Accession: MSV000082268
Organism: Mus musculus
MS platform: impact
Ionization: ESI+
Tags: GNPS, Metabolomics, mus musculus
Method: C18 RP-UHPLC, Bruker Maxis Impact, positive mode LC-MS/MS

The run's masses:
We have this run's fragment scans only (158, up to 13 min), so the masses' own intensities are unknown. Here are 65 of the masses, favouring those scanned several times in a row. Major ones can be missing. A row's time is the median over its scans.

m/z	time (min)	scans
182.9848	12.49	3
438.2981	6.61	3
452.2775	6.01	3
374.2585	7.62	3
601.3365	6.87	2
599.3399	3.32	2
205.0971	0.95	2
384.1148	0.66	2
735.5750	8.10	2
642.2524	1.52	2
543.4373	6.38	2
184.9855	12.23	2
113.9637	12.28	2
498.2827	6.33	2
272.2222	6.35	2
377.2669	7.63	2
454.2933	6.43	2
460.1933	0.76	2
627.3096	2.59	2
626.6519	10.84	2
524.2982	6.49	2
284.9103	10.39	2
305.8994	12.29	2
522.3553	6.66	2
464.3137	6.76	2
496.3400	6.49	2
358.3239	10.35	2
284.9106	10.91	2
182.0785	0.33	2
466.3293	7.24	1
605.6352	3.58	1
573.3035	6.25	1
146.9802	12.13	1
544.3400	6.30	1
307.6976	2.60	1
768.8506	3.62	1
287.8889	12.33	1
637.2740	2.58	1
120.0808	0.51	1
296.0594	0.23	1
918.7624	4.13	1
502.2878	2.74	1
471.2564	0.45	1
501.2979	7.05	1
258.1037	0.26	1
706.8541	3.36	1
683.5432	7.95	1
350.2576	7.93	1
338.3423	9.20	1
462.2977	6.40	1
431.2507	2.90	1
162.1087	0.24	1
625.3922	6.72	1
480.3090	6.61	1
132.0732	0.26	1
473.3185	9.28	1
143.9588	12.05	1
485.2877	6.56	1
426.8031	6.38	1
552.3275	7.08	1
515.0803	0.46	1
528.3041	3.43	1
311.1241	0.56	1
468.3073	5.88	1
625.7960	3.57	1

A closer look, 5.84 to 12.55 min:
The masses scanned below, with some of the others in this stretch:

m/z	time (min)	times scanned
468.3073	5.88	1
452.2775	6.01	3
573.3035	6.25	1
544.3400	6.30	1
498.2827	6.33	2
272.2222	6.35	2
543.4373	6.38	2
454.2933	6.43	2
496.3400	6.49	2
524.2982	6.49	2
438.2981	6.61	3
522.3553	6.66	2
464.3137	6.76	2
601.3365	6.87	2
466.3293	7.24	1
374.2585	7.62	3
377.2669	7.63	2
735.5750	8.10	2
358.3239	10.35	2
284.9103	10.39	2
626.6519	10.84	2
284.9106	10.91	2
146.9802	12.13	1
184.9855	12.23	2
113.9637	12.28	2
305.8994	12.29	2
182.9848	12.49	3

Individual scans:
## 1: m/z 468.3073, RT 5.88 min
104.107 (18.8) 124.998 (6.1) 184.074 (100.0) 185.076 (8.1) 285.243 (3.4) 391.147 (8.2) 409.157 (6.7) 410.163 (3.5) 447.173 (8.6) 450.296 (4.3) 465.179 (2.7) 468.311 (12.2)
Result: Fragments are those of a lysophosphatidylcholine. Mass fits LPC 14:0, C22H46NO7P, as [M+H]+.
Annotated peaks: m/z 468.311 precursor | m/z 450.296 C22H45NO6P+ (loss of H2O) | m/z 184.074 C5H15NO4P+ | m/z 104.107 C5H14NO+

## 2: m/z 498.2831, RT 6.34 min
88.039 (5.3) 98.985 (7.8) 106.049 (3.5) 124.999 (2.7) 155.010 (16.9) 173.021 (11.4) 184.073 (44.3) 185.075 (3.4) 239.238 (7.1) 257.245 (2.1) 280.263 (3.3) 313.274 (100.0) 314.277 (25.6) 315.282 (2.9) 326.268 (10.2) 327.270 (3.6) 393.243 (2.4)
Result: Probably LPS 16:0, C22H44NO9P, as [M+H]+. Estimated probability 0.74.
Annotated peaks: m/z 326.268 C19H36NO3+ | m/z 313.274 C19H37O3+ | m/z 184.073 C5H15NO4P+ | m/z 173.021 C3H10O6P+ | m/z 155.010 C3H8O5P+ | m/z 98.985 H4O4P+ | m/z 88.039 C3H6NO2+

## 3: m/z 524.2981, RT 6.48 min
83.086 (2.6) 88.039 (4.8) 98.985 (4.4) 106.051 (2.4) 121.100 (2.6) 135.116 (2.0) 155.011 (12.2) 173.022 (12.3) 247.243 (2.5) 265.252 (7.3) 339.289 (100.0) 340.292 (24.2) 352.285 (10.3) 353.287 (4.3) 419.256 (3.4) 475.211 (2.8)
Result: A weak lead: LPS 18:1, C24H46NO9P, [M+H]+. Estimated probability 0.66.
Annotated peaks: m/z 352.285 C21H38NO3+ | m/z 339.289 C21H39O3+ | m/z 265.252 C18H33O+ | m/z 173.022 C3H10O6P+ | m/z 155.011 C3H8O5P+ | m/z 88.039 C3H6NO2+

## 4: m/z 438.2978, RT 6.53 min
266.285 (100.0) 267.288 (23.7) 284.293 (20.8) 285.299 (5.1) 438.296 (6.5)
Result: Ion formula C21H45NO6P+; adduct and structure open.

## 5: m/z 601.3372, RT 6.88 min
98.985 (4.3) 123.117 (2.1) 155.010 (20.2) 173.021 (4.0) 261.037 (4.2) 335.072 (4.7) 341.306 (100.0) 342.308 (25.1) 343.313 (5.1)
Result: Probably LPI 18:0, C27H53O12P, as [M+H]+. Estimated probability 0.78.
Annotated peaks: m/z 341.306 C21H41O3+ | m/z 335.072 C9H20O11P+ | m/z 261.037 C6H14O9P+ | m/z 173.021 C3H10O6P+ | m/z 155.010 C3H8O5P+ | m/z 98.985 H4O4P+

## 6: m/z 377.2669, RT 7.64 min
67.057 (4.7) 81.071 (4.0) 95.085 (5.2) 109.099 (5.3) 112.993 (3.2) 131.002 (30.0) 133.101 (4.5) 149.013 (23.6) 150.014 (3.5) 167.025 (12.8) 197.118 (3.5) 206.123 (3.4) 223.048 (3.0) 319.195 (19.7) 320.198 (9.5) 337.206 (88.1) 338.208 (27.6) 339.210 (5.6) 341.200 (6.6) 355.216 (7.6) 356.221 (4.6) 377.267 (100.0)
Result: Tentative composition C21H38NaO4+. Another ion of the same compound would help confirm this. Some main peaks are unassigned, so the spectrum may be mixed.

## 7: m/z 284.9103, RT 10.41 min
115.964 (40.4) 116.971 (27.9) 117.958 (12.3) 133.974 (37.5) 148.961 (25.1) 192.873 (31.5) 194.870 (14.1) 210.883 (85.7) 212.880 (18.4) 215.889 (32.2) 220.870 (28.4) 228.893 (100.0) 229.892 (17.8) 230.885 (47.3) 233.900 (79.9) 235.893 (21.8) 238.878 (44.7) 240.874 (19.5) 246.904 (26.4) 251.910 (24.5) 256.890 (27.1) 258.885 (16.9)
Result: Likely inorganic or metal-containing ion. Estimated probability 0.80.

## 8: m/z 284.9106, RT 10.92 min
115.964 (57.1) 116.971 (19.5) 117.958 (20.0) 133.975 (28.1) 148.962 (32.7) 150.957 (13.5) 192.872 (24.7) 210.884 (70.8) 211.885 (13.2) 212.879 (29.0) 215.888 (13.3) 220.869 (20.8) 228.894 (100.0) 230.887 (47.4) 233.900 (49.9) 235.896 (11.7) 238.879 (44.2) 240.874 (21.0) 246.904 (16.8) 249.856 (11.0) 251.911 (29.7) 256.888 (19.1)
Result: Likely inorganic or metal-containing ion. Estimated probability 0.80.

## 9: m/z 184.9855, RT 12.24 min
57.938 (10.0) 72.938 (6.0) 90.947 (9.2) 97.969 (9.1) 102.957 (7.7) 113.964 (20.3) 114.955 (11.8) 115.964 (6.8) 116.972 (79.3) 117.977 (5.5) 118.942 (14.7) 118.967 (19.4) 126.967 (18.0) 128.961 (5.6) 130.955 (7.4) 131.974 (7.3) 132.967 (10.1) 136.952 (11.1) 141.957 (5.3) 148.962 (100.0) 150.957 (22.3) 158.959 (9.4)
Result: Likely inorganic or metal-containing ion. Estimated probability 0.80.

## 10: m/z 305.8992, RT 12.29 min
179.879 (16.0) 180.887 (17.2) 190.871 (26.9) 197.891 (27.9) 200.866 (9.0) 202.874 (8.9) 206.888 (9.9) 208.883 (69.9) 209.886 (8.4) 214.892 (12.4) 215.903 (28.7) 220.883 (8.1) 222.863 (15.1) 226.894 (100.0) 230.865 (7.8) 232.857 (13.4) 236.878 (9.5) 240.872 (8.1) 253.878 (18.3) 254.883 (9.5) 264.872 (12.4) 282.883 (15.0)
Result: Likely inorganic or metal-containing ion. Estimated probability 0.80.

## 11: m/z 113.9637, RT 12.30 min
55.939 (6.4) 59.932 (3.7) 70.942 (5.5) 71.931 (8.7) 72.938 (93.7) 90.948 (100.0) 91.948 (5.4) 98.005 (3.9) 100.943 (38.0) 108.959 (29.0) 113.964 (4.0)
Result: Likely inorganic or metal-containing ion. Estimated probability 0.80.

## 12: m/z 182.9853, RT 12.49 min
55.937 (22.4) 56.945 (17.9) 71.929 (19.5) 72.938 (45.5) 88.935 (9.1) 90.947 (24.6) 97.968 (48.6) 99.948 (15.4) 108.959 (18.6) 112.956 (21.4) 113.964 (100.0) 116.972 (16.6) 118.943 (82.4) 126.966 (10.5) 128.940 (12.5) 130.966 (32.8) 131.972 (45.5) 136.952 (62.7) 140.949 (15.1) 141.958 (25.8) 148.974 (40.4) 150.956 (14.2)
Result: Likely inorganic or metal-containing ion. Estimated probability 0.80.

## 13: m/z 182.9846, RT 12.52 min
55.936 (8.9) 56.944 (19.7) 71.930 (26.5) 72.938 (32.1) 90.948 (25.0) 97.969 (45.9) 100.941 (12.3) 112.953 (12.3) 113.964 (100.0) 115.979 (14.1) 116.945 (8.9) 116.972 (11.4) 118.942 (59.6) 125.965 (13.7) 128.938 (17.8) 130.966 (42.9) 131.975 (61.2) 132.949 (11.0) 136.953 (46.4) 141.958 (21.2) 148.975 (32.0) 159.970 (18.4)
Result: Likely inorganic or metal-containing ion. Estimated probability 0.80.

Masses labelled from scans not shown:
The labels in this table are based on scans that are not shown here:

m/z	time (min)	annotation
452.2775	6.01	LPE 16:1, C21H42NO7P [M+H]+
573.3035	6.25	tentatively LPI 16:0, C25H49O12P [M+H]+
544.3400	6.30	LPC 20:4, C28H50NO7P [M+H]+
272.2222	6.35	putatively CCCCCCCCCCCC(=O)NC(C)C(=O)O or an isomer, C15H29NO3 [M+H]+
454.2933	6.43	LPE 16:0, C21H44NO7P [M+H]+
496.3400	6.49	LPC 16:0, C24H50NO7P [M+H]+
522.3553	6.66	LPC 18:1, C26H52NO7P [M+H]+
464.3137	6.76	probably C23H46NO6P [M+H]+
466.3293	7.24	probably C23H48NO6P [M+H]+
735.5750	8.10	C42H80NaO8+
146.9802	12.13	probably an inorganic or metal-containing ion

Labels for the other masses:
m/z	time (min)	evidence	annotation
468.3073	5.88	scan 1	LPC 14:0, C22H46NO7P [M+H]+
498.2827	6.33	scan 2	likely LPS 16:0, C22H44NO9P [M+H]+
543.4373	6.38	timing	probably [2M+H]+ of the molecule that gives 272.2222 (putatively CCCCCCCCCCCC(=O)NC(C)C(=O)O or an isomer)
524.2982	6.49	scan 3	tentatively LPS 18:1, C24H46NO9P [M+H]+
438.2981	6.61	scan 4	probably C21H45NO6P+
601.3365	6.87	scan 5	likely LPI 18:0, C27H53O12P [M+H]+
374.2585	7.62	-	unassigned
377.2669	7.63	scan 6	tentatively C21H38NaO4+ (the spectrum may be mixed)
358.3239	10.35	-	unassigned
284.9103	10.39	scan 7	probably an inorganic or metal-containing ion
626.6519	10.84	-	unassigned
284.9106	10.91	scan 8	probably an inorganic or metal-containing ion
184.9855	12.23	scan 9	probably an inorganic or metal-containing ion
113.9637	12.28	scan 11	probably an inorganic or metal-containing ion
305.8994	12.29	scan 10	probably an inorganic or metal-containing ion
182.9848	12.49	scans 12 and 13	probably an inorganic or metal-containing ion

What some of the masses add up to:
- At 6.35 min, 2 masses probably come from one molecule, putatively CCCCCCCCCCCC(=O)NC(C)C(=O)O or an isomer (C15H29NO3): 272.2222 [M+H]+ and 543.4373 [2M+H]+.